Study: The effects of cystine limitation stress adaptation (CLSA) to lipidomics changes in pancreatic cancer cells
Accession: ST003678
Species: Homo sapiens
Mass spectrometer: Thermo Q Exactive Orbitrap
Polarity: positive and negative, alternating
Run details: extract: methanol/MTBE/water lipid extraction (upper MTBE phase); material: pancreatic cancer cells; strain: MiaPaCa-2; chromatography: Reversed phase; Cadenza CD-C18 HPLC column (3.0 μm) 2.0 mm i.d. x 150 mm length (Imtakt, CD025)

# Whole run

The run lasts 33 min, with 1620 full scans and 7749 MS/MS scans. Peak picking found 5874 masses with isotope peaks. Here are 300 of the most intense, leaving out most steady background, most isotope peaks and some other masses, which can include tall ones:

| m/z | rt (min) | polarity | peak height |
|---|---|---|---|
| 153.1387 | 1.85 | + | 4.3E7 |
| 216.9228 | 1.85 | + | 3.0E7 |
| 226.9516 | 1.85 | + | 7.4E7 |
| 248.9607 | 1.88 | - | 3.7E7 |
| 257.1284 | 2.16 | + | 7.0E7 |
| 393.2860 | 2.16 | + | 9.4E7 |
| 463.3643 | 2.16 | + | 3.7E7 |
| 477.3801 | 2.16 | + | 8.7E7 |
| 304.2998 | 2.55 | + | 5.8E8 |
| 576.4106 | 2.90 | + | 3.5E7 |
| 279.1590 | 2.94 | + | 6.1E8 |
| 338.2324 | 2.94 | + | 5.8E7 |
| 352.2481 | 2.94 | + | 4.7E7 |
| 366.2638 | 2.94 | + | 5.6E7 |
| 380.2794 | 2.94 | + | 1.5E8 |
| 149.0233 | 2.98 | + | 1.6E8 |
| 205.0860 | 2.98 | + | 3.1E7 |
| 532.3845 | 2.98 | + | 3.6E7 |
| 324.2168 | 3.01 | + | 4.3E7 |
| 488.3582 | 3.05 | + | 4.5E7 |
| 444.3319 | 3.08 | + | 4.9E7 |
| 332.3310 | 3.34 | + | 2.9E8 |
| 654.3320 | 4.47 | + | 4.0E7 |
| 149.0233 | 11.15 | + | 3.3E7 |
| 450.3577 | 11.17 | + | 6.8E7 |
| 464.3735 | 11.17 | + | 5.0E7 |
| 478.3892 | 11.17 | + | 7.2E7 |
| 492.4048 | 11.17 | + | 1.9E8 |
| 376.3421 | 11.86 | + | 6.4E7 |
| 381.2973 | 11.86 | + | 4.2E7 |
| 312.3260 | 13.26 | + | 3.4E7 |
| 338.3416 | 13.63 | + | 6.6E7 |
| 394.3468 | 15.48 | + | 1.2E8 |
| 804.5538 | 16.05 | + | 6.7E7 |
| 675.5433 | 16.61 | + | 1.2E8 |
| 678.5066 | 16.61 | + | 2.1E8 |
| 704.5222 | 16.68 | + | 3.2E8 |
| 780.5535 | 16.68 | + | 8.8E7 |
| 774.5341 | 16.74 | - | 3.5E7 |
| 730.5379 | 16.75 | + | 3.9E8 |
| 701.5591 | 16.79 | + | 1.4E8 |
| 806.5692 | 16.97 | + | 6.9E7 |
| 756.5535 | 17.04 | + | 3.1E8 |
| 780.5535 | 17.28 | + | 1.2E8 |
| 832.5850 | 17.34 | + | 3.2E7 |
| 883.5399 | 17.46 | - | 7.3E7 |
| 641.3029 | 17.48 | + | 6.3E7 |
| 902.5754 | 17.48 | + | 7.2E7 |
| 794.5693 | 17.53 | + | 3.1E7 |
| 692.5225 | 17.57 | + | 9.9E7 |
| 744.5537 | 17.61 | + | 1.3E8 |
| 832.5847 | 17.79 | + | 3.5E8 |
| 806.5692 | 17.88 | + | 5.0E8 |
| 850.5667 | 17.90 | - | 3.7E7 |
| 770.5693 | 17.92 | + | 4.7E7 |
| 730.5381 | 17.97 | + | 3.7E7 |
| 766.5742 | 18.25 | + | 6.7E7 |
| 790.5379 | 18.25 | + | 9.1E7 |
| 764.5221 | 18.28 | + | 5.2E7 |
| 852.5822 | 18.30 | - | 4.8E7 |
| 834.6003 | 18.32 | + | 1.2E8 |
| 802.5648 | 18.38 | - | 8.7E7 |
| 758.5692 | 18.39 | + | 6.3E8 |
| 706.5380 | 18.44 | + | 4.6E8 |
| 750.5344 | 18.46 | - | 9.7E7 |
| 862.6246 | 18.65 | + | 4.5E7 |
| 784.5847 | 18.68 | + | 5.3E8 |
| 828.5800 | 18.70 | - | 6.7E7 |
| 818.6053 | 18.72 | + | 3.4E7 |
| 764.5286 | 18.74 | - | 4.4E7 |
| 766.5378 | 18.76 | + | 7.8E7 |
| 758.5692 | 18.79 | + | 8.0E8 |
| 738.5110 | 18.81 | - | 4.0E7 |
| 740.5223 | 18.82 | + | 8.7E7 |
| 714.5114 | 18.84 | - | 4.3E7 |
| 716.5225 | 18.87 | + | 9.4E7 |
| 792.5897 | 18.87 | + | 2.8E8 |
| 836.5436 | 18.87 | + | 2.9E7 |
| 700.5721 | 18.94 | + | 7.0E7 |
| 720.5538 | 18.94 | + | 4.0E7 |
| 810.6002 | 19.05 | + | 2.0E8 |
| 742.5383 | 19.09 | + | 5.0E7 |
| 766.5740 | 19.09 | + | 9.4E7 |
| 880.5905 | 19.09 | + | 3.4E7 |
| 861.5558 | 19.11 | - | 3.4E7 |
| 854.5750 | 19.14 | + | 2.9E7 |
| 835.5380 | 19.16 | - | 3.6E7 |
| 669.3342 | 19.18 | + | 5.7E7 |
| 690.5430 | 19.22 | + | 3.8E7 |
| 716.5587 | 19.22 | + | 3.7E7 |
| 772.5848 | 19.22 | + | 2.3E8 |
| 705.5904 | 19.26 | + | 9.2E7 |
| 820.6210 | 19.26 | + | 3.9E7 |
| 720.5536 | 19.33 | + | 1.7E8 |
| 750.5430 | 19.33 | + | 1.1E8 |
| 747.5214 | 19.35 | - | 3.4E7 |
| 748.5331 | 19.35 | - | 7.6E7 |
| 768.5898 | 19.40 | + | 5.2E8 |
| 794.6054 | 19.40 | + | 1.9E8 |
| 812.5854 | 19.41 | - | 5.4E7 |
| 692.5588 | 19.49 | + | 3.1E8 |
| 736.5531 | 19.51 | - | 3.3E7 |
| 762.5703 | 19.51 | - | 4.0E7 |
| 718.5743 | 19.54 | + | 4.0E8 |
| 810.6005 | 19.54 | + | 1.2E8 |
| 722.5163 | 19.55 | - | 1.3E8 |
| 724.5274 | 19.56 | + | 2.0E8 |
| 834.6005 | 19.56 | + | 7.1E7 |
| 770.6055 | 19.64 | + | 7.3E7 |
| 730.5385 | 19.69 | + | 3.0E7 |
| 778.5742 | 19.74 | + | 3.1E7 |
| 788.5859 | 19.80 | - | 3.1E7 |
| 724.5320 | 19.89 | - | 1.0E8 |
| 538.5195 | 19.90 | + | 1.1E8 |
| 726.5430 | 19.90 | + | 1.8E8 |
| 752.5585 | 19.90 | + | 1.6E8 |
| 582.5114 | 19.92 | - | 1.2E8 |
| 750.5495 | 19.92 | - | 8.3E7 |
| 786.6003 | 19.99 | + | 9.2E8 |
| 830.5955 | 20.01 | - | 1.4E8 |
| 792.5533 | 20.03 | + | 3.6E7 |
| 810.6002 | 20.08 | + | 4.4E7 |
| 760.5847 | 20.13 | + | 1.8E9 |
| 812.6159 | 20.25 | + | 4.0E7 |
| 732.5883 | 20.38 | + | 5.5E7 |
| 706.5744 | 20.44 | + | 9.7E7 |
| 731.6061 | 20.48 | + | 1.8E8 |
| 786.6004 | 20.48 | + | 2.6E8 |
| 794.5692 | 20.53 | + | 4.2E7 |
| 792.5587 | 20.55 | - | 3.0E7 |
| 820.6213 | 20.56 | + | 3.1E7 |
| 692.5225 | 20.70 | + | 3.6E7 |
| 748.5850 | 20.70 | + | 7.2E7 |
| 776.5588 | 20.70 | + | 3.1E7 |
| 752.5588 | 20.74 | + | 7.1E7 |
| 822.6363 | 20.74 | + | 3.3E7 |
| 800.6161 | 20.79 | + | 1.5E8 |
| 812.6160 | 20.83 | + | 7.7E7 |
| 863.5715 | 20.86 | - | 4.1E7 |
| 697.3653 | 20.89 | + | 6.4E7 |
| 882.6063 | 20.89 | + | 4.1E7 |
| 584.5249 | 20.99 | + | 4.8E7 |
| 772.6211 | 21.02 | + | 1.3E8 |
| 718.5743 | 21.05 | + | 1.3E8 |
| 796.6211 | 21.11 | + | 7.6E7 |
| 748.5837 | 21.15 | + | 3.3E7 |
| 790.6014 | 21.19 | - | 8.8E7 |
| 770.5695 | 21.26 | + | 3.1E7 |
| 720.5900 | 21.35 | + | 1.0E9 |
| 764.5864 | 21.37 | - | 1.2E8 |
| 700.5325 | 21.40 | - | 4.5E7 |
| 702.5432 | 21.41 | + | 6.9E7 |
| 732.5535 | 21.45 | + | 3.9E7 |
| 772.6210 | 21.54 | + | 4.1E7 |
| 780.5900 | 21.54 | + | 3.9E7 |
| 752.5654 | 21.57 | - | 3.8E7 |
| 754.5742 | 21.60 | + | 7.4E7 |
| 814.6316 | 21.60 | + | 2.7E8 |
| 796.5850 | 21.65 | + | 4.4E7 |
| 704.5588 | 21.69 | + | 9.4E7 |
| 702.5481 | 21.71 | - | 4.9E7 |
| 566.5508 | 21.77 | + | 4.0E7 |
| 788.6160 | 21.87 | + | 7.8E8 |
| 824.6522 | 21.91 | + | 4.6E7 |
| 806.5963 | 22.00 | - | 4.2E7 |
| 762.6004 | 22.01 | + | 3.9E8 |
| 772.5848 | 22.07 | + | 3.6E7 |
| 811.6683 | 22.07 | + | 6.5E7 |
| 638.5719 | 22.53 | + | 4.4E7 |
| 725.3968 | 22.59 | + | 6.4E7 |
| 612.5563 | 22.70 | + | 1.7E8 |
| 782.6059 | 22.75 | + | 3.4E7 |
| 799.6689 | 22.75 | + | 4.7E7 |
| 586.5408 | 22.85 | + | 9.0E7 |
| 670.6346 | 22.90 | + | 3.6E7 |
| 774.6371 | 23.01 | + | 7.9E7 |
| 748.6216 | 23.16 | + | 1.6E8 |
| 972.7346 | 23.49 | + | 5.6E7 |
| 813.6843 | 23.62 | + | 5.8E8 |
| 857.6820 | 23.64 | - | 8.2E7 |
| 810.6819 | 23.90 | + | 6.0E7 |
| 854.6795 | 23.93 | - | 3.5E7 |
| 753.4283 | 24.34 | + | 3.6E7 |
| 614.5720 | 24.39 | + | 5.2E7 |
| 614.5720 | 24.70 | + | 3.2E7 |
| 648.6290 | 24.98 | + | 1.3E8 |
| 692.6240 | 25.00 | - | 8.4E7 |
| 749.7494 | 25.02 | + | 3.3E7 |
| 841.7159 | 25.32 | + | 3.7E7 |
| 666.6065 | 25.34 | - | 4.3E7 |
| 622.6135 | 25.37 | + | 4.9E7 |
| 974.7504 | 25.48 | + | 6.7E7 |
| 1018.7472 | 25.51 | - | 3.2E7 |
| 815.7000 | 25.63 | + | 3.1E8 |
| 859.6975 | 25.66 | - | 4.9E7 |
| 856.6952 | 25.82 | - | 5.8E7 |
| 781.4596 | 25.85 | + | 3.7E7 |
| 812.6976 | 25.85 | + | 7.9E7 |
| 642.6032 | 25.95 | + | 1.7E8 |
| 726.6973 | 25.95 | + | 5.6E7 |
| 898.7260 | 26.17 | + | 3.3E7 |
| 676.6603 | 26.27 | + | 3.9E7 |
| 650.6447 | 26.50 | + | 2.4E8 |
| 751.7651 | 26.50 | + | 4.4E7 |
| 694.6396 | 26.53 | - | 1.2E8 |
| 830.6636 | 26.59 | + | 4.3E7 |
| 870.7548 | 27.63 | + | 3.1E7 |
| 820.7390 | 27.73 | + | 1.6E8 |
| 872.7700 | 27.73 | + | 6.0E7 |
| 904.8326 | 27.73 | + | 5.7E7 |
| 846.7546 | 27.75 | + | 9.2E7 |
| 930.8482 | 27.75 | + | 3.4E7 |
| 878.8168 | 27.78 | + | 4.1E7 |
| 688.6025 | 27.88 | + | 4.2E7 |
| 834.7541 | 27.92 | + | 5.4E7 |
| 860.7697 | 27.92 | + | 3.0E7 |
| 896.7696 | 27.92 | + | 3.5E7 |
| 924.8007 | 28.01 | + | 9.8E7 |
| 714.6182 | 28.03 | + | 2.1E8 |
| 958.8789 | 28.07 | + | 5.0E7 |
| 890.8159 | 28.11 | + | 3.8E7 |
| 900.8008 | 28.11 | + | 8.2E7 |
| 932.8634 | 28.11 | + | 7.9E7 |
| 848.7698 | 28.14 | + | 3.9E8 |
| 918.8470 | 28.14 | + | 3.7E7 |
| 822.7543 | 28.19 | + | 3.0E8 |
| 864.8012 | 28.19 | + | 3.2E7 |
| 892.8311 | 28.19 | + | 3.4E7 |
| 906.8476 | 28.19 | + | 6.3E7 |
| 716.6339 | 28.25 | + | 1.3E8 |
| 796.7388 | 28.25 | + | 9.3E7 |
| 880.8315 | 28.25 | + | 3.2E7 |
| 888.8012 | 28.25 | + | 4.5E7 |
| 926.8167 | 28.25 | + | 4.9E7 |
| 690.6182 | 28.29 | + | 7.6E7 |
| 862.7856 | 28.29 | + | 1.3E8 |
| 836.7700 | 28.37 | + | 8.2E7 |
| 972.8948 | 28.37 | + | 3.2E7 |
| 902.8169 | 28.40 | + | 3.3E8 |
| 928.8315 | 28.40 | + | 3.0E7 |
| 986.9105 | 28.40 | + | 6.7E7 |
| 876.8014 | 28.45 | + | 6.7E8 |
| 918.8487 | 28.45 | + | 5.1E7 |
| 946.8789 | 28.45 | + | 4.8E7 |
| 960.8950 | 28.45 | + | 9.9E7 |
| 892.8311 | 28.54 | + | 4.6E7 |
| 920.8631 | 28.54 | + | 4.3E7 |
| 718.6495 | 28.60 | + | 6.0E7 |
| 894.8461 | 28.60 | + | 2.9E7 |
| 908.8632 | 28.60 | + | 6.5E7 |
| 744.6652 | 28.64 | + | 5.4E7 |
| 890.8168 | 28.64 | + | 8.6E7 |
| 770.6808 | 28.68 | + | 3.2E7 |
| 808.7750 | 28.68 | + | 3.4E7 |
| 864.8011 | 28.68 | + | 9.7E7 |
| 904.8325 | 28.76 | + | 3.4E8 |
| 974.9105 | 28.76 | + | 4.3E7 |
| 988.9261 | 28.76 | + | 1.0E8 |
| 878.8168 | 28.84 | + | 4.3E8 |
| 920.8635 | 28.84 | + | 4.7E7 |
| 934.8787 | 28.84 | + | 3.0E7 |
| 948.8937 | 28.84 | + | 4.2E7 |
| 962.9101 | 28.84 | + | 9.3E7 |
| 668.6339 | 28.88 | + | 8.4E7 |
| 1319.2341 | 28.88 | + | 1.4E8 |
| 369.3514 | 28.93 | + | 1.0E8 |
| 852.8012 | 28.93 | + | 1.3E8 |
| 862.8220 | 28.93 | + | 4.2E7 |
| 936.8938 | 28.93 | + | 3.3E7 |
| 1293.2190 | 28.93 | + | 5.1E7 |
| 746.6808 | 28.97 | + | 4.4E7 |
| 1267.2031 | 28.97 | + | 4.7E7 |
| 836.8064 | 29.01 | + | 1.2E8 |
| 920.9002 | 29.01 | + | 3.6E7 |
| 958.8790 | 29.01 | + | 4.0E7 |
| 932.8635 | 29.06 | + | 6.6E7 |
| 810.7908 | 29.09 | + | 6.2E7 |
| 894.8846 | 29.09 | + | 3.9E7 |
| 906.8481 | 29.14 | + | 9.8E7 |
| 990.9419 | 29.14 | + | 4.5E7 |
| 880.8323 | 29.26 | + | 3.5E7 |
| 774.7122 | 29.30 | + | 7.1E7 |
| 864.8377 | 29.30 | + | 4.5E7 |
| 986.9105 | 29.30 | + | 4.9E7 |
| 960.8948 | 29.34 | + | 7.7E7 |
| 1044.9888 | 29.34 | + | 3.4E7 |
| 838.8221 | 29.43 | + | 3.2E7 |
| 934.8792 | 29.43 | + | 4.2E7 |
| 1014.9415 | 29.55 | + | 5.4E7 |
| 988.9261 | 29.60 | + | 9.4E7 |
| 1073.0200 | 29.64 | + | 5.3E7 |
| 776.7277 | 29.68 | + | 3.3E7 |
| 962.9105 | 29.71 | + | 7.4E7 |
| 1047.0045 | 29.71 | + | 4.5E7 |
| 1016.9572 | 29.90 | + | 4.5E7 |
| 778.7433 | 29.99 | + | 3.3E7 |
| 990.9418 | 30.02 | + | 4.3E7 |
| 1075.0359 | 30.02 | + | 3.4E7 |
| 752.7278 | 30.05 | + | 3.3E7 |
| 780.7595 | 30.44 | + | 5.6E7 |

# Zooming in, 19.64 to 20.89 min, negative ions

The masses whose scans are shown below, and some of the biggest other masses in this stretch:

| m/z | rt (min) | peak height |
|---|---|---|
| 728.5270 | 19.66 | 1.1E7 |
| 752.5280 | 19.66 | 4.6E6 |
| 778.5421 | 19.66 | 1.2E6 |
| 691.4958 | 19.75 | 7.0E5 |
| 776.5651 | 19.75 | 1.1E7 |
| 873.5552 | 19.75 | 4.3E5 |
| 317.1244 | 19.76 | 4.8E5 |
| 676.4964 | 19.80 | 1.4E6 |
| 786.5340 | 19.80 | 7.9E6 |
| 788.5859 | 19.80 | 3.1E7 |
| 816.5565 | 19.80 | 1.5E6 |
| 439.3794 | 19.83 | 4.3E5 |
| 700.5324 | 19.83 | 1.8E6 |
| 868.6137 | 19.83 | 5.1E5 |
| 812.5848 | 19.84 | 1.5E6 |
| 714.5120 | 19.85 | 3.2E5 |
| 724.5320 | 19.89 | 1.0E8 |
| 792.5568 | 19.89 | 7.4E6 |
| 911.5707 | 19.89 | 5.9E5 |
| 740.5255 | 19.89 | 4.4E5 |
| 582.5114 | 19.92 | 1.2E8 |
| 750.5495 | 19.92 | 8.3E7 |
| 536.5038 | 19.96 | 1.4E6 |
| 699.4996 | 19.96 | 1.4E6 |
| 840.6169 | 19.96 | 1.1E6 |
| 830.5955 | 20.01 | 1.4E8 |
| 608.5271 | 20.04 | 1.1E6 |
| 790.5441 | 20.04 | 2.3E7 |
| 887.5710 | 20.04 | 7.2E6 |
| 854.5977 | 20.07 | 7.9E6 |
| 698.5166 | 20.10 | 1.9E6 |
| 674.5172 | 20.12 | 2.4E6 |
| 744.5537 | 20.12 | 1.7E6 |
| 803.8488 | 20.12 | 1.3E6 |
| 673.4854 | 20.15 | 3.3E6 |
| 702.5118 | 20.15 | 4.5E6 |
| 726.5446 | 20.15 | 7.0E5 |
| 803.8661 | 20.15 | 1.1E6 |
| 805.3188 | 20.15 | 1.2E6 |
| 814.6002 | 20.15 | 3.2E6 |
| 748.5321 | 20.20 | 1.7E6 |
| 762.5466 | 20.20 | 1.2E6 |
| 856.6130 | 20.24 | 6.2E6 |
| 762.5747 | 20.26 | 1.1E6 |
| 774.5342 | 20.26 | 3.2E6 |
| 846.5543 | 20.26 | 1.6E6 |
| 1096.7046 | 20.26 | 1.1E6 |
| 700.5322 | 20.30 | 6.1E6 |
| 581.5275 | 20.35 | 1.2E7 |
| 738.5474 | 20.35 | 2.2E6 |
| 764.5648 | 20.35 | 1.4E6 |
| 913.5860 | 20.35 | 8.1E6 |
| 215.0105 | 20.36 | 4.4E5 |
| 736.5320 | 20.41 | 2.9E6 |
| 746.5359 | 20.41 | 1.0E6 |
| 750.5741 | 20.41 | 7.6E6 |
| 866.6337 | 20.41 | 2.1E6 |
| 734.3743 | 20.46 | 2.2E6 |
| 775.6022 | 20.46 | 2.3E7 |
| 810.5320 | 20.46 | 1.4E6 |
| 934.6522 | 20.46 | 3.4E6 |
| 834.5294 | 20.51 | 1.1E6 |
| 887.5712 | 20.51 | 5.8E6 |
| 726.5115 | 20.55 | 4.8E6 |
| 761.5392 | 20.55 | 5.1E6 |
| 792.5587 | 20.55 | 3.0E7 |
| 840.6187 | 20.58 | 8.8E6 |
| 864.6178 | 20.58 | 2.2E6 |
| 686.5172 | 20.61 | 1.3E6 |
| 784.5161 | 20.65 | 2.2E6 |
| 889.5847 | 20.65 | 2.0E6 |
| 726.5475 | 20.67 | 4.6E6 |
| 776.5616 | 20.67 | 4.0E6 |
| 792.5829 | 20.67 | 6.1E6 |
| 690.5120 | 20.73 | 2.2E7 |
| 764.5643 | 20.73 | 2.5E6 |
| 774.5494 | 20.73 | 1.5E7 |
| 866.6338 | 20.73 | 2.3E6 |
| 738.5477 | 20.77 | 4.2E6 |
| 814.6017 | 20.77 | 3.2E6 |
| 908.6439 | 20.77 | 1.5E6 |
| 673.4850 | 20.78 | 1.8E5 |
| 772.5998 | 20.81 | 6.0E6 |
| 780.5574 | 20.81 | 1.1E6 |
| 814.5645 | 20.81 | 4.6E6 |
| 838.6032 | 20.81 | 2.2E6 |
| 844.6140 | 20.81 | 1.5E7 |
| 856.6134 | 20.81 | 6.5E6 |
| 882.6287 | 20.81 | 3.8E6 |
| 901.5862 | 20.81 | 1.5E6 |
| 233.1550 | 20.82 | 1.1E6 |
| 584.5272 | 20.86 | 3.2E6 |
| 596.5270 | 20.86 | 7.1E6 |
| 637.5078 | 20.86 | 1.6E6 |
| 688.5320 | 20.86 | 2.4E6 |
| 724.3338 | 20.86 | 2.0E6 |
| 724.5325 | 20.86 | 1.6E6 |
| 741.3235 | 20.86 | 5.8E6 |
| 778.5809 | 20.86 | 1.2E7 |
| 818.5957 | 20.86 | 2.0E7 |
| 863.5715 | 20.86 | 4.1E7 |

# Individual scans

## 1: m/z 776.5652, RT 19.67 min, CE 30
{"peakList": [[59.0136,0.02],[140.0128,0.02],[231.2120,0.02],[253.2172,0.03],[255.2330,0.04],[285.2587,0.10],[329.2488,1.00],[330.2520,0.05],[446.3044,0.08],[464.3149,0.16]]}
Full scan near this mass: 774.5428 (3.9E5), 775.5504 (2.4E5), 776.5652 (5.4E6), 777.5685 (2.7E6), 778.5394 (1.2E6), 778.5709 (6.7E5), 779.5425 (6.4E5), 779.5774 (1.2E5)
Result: Ion C45H79NO7P-, likely [M-H]- of C45H80NO7P; structure open. (p = 0.99). Class: Glycerophospholipids.
Fragment ions:
464.3149: C23H47NO6P-
446.3044: C23H45NO5P-
329.2488: C22H33O2-
285.2587: C21H33-

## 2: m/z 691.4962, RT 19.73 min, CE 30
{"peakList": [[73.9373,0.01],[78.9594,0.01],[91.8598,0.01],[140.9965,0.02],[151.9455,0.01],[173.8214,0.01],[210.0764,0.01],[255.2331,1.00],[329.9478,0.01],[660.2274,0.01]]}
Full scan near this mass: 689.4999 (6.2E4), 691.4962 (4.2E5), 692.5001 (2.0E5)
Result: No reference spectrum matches. Candidate ion formulas, none certain: C36H73N2O6P2- 0.23.

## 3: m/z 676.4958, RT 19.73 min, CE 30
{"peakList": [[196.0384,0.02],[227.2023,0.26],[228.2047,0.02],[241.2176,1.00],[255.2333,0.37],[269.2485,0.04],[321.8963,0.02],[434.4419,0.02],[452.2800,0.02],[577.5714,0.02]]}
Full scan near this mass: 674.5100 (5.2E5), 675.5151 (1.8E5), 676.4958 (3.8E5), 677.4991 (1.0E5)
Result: PE 15:0_16:0, C36H72NO8P, [M-H]-; phosphatidylethanolamine by its class-specific fragments.
Fragment ions:
269.2485: C17H33O2-
255.2333: C16H31O2-
241.2176: C15H29O2-
227.2023: C14H27O2-

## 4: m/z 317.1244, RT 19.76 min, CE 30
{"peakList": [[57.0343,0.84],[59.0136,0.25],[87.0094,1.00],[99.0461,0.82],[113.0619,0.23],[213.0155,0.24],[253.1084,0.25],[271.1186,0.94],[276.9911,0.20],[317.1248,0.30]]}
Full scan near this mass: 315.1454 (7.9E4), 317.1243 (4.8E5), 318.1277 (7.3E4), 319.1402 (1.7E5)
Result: Composition C14H21O8-; not identified further. (p = 1.00).
Fragment ions:
317.1248: C14H21O8- (precursor)
271.1186: C13H19O6-
253.1084: C13H17O5-
113.0619: C6H9O2-
99.0461: C5H7O2-
87.0094: C3H3O3-
59.0136: C2H3O2-
57.0343: C3H5O-

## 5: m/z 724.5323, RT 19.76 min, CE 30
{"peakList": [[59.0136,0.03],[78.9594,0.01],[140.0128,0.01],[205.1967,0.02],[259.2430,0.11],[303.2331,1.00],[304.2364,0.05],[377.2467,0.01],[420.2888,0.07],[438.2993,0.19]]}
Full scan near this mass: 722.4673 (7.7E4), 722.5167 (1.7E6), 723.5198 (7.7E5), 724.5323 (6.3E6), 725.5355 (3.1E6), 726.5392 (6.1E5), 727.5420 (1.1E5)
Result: Ion C41H75NO7P-, likely [M-H]- of C41H76NO7P; structure open. (p = 1.00). Class: Glycerophospholipids.
Fragment ions:
438.2993: C21H45NO6P-
420.2888: C21H43NO5P-
303.2331: C20H31O2-
259.2430: C19H31-

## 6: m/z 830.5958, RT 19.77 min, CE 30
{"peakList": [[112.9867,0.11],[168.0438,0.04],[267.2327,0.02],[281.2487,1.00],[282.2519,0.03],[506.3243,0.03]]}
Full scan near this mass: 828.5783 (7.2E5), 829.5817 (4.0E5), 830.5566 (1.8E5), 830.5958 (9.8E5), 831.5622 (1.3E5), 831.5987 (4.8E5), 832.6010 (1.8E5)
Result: Ion C45H85NO10P-, likely [M+HCOO]- of C44H84NO8P; structure open. (p = 0.93). Class: Glycerophospholipids.
Fragment ions:
281.2487: C18H33O2-

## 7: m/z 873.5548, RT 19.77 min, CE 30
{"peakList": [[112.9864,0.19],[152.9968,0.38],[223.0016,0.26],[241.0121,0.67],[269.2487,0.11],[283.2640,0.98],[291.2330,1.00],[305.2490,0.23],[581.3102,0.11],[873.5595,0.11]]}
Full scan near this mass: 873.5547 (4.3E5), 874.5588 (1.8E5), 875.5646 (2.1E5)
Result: Fragments are those of a phosphatidylinositol. Mass fits PI 18:0_19:3, C46H83O13P, as [M-H]-.
Fragment ions:
873.5595: C46H82O13P- (precursor)
581.3102: C27H50O11P-
305.2490: C20H33O2-
291.2330: C19H31O2-
283.2640: C18H35O2-
269.2487: C17H33O2-
241.0121: C6H10O8P-
223.0016: C6H8O7P-
152.9968: C3H6O5P-

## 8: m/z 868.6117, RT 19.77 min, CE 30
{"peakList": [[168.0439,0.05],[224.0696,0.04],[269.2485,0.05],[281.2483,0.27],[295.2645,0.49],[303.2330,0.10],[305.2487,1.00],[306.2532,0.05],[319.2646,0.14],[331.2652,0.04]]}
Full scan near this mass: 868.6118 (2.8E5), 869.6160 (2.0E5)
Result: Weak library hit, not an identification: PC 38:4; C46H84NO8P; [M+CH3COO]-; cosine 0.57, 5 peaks. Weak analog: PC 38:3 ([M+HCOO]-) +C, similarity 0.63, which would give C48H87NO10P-. Formula: undetermined.

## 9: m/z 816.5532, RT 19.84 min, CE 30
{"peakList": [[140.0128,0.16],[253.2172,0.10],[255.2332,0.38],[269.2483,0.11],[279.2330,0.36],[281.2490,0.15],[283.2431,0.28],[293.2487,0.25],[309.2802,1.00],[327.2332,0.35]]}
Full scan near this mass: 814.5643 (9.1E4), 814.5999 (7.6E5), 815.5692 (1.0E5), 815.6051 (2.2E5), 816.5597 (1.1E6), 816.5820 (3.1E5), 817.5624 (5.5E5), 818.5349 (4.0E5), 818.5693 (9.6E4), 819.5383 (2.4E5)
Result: Lipid: PE 20:1_22:6 (C47H80NO8P, [M-H]-).
Fragment ions:
327.2332: C22H31O2-
309.2802: C20H37O2-
293.2487: C19H33O2-
283.2431: C21H31-
281.2490: C18H33O2-
279.2330: C18H31O2-
269.2483: C17H33O2-
255.2332: C16H31O2-
253.2172: C16H29O2-
140.0128: C2H7NO4P-

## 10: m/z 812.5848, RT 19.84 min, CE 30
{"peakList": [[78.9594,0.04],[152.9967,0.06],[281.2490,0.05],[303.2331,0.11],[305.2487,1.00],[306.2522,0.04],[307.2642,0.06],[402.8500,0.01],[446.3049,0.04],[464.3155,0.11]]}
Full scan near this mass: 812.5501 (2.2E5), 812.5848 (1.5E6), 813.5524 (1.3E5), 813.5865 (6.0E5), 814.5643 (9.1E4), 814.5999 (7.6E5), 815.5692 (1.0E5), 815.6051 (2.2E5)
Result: Ion C45H83NO9P-, likely [M+HCOO]- of C44H82NO7P; structure open. (p = 0.93). Class: Glycerophospholipids.
Fragment ions:
464.3155: C23H47NO6P-
307.2642: C20H35O2-
305.2487: C20H33O2-
303.2331: C20H31O2-
281.2490: C18H33O2-
152.9967: C3H6O5P-
78.9594: O3P-

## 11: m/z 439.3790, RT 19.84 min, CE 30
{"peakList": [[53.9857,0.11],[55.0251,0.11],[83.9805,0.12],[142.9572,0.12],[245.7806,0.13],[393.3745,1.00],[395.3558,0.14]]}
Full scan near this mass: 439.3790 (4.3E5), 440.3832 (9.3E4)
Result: Composition C27H51O4-; not identified further. (p = 0.99).
Fragment ions:
393.3745: C26H49O2-

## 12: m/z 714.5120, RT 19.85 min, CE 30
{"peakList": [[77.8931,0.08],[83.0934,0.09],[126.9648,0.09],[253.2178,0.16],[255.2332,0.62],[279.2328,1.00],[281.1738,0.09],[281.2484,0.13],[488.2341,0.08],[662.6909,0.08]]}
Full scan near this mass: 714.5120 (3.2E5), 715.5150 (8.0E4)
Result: Ion C39H73NO8P-, likely [M-H]- of C39H74NO8P; structure open. (p = 0.92). Class: Glycerophospholipids.
Fragment ions:
281.2484: C18H33O2-
279.2328: C18H31O2-
255.2332: C16H31O2-
253.2178: C16H29O2-

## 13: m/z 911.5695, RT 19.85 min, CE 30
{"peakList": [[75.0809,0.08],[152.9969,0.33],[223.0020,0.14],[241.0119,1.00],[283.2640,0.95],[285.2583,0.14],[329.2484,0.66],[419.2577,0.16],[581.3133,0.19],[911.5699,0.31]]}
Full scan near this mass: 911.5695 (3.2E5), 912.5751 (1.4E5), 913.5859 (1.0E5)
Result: The fragments point to phosphatidylinositol: PI 18:0_22:5, C49H85O13P, [M-H]-.
Fragment ions:
911.5699: C49H84O13P- (precursor)
329.2484: C22H33O2-
285.2583: C21H33-
283.2640: C18H35O2-
241.0119: C6H10O8P-
223.0020: C6H8O7P-
152.9969: C3H6O5P-
75.0809: C4H11O-

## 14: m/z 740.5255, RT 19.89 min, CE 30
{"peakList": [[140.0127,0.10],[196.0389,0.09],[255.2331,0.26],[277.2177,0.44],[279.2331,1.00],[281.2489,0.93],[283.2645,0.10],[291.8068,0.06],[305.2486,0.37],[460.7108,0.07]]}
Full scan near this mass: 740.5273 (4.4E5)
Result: The fragments point to phosphatidylethanolamine: PE 18:1_18:2, C41H76NO8P, [M-H]-.
Fragment ions:
305.2486: C20H33O2-
283.2645: C18H35O2-
281.2489: C18H33O2-
279.2331: C18H31O2-
277.2177: C18H29O2-
255.2331: C16H31O2-
196.0389: C5H11NO5P-
140.0127: C2H7NO4P-

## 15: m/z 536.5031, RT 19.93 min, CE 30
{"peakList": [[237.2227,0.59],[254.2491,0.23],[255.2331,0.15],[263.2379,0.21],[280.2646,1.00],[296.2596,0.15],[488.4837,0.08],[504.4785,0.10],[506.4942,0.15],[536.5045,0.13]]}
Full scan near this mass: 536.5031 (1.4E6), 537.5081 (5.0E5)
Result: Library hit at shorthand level: Cer 34:1;O2 | C34H67NO3 | [M-H]-. Only the total of carbons and double bonds is known. (ceramide).
Fragment ions:
536.5045: C34H66NO3- (precursor)
506.4942: C33H64NO2-
504.4785: C33H62NO2-
488.4837: C33H62NO-
296.2596: C18H34NO2-
280.2646: C18H34NO-
263.2379: C18H31O-
255.2331: C16H31O2-
254.2491: C16H32NO-
237.2227: C16H29O-

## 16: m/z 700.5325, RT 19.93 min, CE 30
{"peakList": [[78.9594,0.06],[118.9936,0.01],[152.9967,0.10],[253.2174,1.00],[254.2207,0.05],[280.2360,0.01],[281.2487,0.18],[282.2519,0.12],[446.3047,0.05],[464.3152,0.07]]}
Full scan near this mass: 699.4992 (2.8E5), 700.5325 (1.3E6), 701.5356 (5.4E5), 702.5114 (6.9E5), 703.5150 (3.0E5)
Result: Ion C39H75NO7P-, likely [M-H]- of C39H76NO7P; structure open. (p = 0.97). Class: Glycerophospholipids.
Fragment ions:
464.3152: C23H47NO6P-
446.3047: C23H45NO5P-
281.2487: C18H33O2-
253.2174: C16H29O2-
152.9967: C3H6O5P-
78.9594: O3P-

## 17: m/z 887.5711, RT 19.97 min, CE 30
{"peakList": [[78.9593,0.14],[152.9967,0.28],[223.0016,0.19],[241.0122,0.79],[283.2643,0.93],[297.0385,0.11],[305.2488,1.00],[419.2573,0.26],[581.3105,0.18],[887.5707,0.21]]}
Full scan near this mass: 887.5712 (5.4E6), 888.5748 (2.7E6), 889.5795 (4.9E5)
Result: Ion C47H84O13P-, likely [M-H]- of C47H85O13P; structure open. (p = 1.00). Class: Glycerophospholipids.
Fragment ions:
887.5707: C47H84O13P- (precursor)
581.3105: C27H50O11P-
419.2573: C21H40O6P-
305.2488: C20H33O2-
297.0385: C9H14O9P-
283.2643: C18H35O2-
241.0122: C6H10O8P-
223.0016: C6H8O7P-
152.9967: C3H6O5P-
78.9593: O3P-

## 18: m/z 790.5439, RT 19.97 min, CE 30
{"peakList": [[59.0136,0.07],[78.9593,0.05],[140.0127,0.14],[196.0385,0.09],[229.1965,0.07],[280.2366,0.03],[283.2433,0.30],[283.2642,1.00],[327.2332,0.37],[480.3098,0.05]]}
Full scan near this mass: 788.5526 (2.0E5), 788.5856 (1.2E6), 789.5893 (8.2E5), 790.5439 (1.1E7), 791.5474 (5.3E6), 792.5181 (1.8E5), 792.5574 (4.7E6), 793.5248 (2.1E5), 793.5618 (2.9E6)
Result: Ion C45H77NO8P-, likely [M-H]- of C45H78NO8P; structure open. (p = 0.98). Class: Glycerophospholipids.
Fragment ions:
480.3098: C23H47NO7P-
327.2332: C22H31O2-
283.2642: C18H35O2-
283.2433: C21H31-
229.1965: C17H25-
196.0385: C5H11NO5P-
140.0127: C2H7NO4P-
78.9593: O3P-
59.0136: C2H3O2-

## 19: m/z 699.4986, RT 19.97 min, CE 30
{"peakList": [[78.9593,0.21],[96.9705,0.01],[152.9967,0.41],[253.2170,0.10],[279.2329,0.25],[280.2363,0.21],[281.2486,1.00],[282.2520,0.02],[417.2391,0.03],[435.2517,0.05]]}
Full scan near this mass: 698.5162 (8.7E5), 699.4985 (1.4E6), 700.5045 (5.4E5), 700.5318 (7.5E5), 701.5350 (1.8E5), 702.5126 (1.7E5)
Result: [M-H]- of PA 18:1_18:1, C39H73O8P (rule-based lipid annotation). Chain lengths come from the fragments; sn-positions and double-bond positions are open.
Fragment ions:
435.2517: C21H40O7P-
281.2486: C18H33O2-
279.2329: C18H31O2-
253.2170: C16H29O2-
152.9967: C3H6O5P-
78.9593: O3P-

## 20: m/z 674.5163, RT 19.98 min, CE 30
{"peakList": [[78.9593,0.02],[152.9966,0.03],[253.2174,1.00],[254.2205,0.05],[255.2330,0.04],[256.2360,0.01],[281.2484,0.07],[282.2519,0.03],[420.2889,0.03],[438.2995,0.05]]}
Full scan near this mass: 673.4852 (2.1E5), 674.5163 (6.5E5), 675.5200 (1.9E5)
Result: Ion C37H73NO7P-, likely [M-H]- of C37H74NO7P; structure open. (p = 0.99). Class: Glycerophospholipids.
Fragment ions:
438.2995: C21H45NO6P-
281.2484: C18H33O2-
253.2174: C16H29O2-

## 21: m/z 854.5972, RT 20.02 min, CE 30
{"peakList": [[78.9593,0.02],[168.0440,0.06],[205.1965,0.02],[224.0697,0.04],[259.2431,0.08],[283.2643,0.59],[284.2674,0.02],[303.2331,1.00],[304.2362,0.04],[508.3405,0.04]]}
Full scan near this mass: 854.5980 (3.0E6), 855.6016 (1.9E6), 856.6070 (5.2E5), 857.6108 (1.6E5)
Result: Composition C47H85NO10P-; not identified further. (p = 1.00). Class: Glycerophospholipids.
Fragment ions:
508.3405: C25H51NO7P-
303.2331: C20H31O2-
283.2643: C18H35O2-
259.2431: C19H31-
168.0440: C4H11NO4P-

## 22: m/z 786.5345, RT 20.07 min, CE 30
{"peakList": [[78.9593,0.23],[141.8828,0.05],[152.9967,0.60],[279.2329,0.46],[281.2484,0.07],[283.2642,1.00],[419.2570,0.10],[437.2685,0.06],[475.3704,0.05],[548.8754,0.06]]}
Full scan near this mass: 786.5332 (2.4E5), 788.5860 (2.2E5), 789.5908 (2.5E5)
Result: Ion C42H77NO10P-, likely [M-H]- of C42H78NO10P; structure open. (p = 0.98). Class: Glycerophospholipids.
Fragment ions:
437.2685: C21H42O7P-
419.2570: C21H40O6P-
283.2642: C18H35O2-
281.2484: C18H33O2-
279.2329: C18H31O2-
152.9967: C3H6O5P-
78.9593: O3P-

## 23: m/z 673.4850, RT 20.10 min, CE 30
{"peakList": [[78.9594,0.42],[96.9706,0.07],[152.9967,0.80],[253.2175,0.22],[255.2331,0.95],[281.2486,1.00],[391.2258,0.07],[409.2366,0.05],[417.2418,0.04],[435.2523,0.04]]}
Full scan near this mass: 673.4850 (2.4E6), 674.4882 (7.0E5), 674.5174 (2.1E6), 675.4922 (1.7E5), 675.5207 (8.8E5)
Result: PA 16:0_18:1, C37H71O8P, [M-H]-; phosphatidic acid by its class-specific fragments. Double-bond positions are not determined.
Fragment ions:
435.2523: C21H40O7P-
409.2366: C19H38O7P-
391.2258: C19H36O6P-
281.2486: C18H33O2-
255.2331: C16H31O2-
253.2175: C16H29O2-
152.9967: C3H6O5P-
96.9706: H2O4P-
78.9594: O3P-

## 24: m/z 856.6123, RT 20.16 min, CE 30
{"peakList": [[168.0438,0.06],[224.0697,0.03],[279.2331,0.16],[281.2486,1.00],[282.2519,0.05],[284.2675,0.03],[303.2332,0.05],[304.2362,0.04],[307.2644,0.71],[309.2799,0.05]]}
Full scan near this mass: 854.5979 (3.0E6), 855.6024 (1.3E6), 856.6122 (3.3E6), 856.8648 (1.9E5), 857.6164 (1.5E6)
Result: Ion C47H87NO10P-, likely [M+HCOO]- of C46H86NO8P; structure open. (p = 0.95). Class: Glycerophospholipids.
Fragment ions:
309.2799: C20H37O2-
307.2644: C20H35O2-
303.2332: C20H31O2-
281.2486: C18H33O2-
279.2331: C18H31O2-
168.0438: C4H11NO4P-

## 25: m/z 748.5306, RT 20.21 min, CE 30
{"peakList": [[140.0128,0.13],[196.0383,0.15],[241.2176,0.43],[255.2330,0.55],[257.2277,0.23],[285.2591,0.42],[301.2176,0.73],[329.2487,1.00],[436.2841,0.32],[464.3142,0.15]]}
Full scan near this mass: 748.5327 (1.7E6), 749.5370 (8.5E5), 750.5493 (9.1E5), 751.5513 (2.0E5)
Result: Ion C43H75NO7P-, likely [M-H]- of C43H76NO7P; structure open. (p = 0.97). Class: Glycerophospholipids.
Fragment ions:
464.3142: C23H47NO6P-
436.2841: C21H43NO6P-
329.2487: C22H33O2-
301.2176: C20H29O2-
285.2591: C21H33-
257.2277: C19H29-
255.2330: C16H31O2-
241.2176: C15H29O2-
196.0383: C5H11NO5P-
140.0128: C2H7NO4P-

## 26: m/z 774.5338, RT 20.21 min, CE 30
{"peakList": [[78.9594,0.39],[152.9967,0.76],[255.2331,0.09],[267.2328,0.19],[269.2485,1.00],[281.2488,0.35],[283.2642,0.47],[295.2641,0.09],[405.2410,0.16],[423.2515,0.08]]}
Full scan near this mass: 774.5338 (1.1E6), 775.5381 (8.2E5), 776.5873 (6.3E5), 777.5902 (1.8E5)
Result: Composition C41H77NO10P-; not identified further. (p = 0.99). Class: Glycerophospholipids.
Fragment ions:
423.2515: C20H40O7P-
405.2410: C20H38O6P-
295.2641: C19H35O2-
283.2642: C18H35O2-
281.2488: C18H33O2-
269.2485: C17H33O2-
267.2328: C17H31O2-
255.2331: C16H31O2-
152.9967: C3H6O5P-
78.9594: O3P-

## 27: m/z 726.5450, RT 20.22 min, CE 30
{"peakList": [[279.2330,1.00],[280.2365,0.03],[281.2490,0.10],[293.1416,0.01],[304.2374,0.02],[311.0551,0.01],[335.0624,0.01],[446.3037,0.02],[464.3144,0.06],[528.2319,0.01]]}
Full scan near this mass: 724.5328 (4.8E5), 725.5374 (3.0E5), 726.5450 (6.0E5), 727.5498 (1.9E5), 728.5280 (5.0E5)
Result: Ion C41H77NO7P-, likely [M-H]- of C41H78NO7P; structure open. (p = 0.99). Class: Glycerophospholipids.
Fragment ions:
464.3144: C23H47NO6P-
281.2490: C18H33O2-
279.2330: C18H31O2-

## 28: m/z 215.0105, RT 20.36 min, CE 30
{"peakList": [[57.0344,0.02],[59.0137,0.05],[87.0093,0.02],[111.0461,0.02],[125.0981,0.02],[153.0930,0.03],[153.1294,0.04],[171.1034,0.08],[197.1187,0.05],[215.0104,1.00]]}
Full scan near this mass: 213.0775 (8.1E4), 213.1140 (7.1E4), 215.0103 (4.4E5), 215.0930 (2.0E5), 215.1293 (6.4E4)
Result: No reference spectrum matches. Formula: undetermined. Small ions: 87.0093 C3H3O3-, 59.0137 C2H3O2-, 57.0344 C3H5O-.

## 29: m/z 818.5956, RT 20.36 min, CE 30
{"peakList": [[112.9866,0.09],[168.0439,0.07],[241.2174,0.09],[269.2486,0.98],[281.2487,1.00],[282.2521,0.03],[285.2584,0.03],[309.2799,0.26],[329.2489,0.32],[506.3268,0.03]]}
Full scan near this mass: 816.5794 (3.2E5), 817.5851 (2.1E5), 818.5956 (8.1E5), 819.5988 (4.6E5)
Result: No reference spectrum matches. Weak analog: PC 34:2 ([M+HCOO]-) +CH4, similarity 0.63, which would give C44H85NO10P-. Formula: undetermined.

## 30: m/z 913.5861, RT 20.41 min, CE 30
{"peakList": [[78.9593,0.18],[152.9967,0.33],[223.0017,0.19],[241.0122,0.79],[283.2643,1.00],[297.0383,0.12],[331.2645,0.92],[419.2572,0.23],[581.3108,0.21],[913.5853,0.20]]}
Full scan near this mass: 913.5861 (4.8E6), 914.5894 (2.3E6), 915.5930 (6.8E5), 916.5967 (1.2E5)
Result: Level 3: PI 18:0_22:4 | C49H87O13P | [M-H]-. Double-bond positions are not determined.
Fragment ions:
913.5853: C49H86O13P- (precursor)
581.3108: C27H50O11P-
419.2572: C21H40O6P-
331.2645: C22H35O2-
297.0383: C9H14O9P-
283.2643: C18H35O2-
241.0122: C6H10O8P-
223.0017: C6H8O7P-
152.9967: C3H6O5P-
78.9593: O3P-

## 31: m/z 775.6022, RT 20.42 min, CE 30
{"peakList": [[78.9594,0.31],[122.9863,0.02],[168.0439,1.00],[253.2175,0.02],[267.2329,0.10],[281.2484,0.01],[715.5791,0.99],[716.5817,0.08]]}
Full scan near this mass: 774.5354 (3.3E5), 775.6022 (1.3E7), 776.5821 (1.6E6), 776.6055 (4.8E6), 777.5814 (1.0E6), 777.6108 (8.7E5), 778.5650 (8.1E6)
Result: Lipid SM 36:1;O2 (C41H83N2O6P, [M+HCOO]-); chains and positions are not fixed. (p = 0.95).
Fragment ions:
715.5791: C40H80N2O6P-
267.2329: C17H31O2-
168.0439: C4H11NO4P-
78.9594: O3P-

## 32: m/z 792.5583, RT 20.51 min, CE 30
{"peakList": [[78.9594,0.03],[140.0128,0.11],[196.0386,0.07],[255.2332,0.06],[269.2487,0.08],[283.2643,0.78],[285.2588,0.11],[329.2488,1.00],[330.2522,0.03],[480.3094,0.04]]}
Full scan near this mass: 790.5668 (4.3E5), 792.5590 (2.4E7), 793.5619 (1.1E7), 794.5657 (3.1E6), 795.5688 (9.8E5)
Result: The fragments point to phosphatidylethanolamine: PE 18:0_22:5, C45H80NO8P, [M-H]-.
Fragment ions:
480.3094: C23H47NO7P-
329.2488: C22H33O2-
285.2588: C21H33-
283.2643: C18H35O2-
269.2487: C17H33O2-
255.2332: C16H31O2-
196.0386: C5H11NO5P-
140.0128: C2H7NO4P-

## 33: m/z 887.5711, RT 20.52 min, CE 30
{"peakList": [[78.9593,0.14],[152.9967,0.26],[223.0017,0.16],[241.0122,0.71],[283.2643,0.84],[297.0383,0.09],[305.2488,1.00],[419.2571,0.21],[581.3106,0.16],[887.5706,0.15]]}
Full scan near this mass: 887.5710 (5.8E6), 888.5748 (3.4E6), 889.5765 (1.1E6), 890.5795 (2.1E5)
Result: Ion C47H84O13P-, likely [M-H]- of C47H85O13P; structure open. (p = 1.00). Class: Glycerophospholipids.
Fragment ions:
887.5706: C47H84O13P- (precursor)
581.3106: C27H50O11P-
419.2571: C21H40O6P-
305.2488: C20H33O2-
297.0383: C9H14O9P-
283.2643: C18H35O2-
241.0122: C6H10O8P-
223.0017: C6H8O7P-
152.9967: C3H6O5P-
78.9593: O3P-

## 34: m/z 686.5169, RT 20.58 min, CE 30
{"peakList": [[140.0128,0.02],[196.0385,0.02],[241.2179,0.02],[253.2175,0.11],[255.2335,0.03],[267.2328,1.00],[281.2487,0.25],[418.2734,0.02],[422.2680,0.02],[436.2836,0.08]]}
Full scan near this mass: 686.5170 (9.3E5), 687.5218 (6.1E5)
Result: Ion C38H73NO7P-, likely [M-H]- of C38H74NO7P; structure open. (p = 0.99). Class: Glycerophospholipids.
Fragment ions:
436.2836: C21H43NO6P-
281.2487: C18H33O2-
267.2328: C17H31O2-
253.2175: C16H29O2-

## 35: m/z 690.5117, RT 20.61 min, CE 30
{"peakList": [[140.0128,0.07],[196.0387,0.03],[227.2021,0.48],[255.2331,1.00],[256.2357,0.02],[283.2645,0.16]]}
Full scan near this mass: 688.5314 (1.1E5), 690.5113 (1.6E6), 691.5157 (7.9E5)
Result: Level 3: PE 16:0_16:0 | C37H74NO8P | [M-H]-.
Fragment ions:
283.2645: C18H35O2-
255.2331: C16H31O2-
227.2021: C14H27O2-
140.0128: C2H7NO4P-

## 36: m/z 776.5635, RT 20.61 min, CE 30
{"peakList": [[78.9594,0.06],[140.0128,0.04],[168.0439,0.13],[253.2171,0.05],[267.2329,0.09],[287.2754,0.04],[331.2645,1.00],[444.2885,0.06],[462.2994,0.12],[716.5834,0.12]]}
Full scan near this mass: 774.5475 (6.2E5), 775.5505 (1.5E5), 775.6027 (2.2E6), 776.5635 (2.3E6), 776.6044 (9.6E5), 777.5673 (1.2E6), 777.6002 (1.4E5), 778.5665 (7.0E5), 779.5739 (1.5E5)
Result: Ion C45H79NO7P-, likely [M-H]- of C45H80NO7P; structure open. (p = 0.96). Class: Glycerophospholipids.
Fragment ions:
462.2994: C23H45NO6P-
444.2885: C23H43NO5P-
331.2645: C22H35O2-
267.2329: C17H31O2-
253.2171: C16H29O2-
168.0439: C4H11NO4P-
78.9594: O3P-

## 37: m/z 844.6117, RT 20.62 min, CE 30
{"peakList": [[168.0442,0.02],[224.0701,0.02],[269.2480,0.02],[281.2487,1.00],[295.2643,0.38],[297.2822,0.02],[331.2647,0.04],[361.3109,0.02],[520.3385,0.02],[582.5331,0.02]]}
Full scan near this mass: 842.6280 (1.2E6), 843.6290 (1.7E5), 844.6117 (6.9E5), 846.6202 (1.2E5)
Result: Ion C46H87NO10P-, likely [M+HCOO]- of C45H86NO8P; structure open. (p = 0.99). Class: Glycerophospholipids.
Fragment ions:
295.2643: C19H35O2-
281.2487: C18H33O2-

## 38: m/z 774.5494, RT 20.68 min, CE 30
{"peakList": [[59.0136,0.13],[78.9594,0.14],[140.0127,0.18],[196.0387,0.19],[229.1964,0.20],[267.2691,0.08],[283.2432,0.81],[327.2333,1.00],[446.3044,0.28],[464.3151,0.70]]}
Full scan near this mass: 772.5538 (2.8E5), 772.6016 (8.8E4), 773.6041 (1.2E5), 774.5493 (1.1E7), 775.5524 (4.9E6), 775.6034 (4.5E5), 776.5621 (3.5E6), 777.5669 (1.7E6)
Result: Ion C45H77NO7P-, likely [M-H]- of C45H78NO7P; structure open. (p = 0.98).
Fragment ions:
464.3151: C23H47NO6P-
446.3044: C23H45NO5P-
327.2333: C22H31O2-
283.2432: C21H31-
267.2691: C18H35O-
229.1964: C17H25-
196.0387: C5H11NO5P-
140.0127: C2H7NO4P-
78.9594: O3P-
59.0136: C2H3O2-

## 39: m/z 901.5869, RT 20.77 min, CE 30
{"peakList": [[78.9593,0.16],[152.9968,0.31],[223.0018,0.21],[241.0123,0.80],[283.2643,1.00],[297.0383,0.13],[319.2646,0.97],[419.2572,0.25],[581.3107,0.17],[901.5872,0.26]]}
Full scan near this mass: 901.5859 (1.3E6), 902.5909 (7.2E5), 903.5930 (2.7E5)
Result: Ion C48H86O13P-, likely [M-H]- of C48H87O13P; structure open. (p = 0.99). Class: Glycerophospholipids.
Fragment ions:
901.5872: C48H86O13P- (precursor)
581.3107: C27H50O11P-
419.2572: C21H40O6P-
319.2646: C21H35O2-
297.0383: C9H14O9P-
283.2643: C18H35O2-
241.0123: C6H10O8P-
223.0018: C6H8O7P-
152.9968: C3H6O5P-
78.9593: O3P-

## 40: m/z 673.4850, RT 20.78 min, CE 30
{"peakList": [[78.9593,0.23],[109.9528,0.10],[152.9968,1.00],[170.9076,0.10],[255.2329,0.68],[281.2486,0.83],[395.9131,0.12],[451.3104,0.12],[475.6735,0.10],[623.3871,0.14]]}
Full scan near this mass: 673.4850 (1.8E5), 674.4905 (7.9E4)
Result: phosphatidic acid; PA 16:0_18:1; C37H71O8P; [M-H]-.
Fragment ions:
281.2486: C18H33O2-
255.2329: C16H31O2-
152.9968: C3H6O5P-
78.9593: O3P-

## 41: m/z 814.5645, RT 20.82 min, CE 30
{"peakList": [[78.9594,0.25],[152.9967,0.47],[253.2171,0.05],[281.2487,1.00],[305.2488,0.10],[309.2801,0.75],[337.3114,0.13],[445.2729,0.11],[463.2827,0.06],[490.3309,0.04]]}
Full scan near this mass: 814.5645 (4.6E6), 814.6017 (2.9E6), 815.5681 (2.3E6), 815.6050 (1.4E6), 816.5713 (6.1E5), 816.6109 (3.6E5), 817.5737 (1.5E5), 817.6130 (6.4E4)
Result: Composition C44H81NO10P-; not identified further. (p = 0.99). Class: Glycerophospholipids.
Fragment ions:
490.3309: C25H49NO6P-
463.2827: C23H44O7P-
445.2729: C23H42O6P-
337.3114: C22H41O2-
309.2801: C20H37O2-
305.2488: C20H33O2-
281.2487: C18H33O2-
253.2171: C16H29O2-
152.9967: C3H6O5P-
78.9594: O3P-

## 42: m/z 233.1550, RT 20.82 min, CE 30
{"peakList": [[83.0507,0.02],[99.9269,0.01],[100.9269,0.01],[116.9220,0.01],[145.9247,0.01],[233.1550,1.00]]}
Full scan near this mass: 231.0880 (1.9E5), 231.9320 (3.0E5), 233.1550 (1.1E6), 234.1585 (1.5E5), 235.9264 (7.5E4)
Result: Composition C15H21O2-; not identified further.

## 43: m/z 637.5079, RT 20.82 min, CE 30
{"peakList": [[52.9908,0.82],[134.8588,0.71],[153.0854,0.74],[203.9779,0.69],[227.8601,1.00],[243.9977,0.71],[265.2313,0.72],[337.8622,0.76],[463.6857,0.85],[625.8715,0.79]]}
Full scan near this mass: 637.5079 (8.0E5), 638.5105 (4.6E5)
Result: Likely inorganic or metal-containing ion. (p = 0.65)

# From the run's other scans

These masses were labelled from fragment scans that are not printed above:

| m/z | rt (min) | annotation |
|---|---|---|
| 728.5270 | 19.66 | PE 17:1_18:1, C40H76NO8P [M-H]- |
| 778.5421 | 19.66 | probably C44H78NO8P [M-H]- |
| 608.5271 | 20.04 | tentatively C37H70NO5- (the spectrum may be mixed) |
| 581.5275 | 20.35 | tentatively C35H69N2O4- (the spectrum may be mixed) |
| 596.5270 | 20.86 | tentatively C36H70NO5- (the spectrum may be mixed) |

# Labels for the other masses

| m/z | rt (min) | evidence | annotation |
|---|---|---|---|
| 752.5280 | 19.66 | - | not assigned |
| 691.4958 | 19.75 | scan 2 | not assigned |
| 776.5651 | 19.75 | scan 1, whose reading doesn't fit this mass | not assigned |
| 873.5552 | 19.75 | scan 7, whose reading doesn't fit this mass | not assigned |
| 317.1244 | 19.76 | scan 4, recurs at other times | C14H21O8- (perhaps background, or a peak's tail) |
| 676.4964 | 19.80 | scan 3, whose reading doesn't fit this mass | not assigned |
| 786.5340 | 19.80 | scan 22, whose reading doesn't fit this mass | not assigned |
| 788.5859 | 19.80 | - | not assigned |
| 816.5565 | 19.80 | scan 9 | PE 20:1_22:6, C47H80NO8P [M-H]- |
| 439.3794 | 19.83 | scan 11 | C27H51O4- |
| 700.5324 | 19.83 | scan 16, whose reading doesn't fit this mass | not assigned |
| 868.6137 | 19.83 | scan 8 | not assigned |
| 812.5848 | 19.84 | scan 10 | probably C44H82NO7P [M+HCOO]- |
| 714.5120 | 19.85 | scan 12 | probably C39H74NO8P [M-H]- |
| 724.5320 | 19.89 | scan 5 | probably C41H76NO7P [M-H]- |
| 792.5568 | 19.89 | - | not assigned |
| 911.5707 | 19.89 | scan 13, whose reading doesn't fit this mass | not assigned |
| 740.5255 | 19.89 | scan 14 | PE 18:1_18:2, C41H76NO8P [M-H]- |
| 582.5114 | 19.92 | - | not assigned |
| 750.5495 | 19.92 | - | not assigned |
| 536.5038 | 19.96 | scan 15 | putatively Cer 34:1;O2, C34H67NO3 [M-H]- |
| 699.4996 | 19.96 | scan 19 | PA 18:1_18:1, C39H73O8P [M-H]- |
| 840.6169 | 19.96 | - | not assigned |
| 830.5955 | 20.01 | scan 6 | probably C44H84NO8P [M+HCOO]- |
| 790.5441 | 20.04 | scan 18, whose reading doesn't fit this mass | not assigned |
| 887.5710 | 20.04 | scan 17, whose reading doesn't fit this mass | not assigned |
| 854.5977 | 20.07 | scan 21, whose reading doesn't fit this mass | not assigned |
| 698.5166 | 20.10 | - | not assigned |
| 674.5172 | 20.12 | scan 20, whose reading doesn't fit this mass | not assigned |
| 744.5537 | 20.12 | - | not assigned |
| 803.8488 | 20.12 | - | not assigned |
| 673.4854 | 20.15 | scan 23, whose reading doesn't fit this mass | not assigned |
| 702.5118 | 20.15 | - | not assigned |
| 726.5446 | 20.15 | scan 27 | probably C41H78NO7P [M-H]- |
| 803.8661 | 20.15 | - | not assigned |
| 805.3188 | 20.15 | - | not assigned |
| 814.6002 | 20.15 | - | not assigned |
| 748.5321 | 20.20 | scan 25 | probably C43H76NO7P [M-H]- |
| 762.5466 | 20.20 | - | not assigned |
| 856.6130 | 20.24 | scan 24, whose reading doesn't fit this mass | not assigned |
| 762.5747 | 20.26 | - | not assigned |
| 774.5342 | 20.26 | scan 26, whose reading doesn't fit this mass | not assigned |
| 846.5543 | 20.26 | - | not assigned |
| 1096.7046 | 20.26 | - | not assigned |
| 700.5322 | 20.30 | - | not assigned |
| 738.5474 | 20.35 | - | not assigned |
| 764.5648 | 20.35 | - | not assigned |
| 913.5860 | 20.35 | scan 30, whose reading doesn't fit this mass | not assigned |
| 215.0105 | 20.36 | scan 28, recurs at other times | not assigned (perhaps background, or a peak's tail) |
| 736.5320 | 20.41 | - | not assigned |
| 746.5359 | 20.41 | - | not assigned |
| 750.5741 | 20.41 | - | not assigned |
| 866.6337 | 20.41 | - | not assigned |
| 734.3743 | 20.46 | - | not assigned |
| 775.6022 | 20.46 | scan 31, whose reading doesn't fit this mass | not assigned |
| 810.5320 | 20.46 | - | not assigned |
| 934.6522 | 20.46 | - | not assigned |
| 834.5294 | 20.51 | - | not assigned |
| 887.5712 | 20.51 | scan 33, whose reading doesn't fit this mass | not assigned |
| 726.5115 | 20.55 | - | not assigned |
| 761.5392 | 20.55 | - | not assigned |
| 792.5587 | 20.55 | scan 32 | PE 18:0_22:5, C45H80NO8P [M-H]- |
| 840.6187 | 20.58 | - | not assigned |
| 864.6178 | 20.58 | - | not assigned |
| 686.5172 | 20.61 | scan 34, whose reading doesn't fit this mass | not assigned |
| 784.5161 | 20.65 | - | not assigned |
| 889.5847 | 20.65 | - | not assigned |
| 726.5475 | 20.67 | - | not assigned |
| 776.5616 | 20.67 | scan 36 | probably C45H80NO7P [M-H]- |
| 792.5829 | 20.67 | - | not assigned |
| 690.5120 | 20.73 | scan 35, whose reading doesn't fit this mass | not assigned |
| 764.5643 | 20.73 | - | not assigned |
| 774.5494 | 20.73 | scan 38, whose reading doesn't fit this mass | not assigned |
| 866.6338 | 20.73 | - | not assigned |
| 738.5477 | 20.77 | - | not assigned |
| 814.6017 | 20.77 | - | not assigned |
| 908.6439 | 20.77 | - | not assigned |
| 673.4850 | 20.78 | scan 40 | PA 16:0_18:1, C37H71O8P [M-H]- |
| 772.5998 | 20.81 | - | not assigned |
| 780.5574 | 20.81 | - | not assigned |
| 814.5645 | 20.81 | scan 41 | C44H81NO10P- |
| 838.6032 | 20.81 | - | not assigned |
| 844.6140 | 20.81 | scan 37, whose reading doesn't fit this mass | not assigned |
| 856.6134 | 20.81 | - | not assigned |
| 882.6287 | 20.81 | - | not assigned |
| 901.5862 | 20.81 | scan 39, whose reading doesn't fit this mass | not assigned |
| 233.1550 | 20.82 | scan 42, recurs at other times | probably C15H21O2- (perhaps background, or a peak's tail) |
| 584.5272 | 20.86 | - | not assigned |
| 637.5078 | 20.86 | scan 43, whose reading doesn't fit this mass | not assigned |
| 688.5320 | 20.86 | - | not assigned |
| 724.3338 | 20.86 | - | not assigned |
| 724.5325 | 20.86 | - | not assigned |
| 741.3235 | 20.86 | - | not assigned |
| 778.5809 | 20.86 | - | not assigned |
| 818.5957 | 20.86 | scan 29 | not assigned |
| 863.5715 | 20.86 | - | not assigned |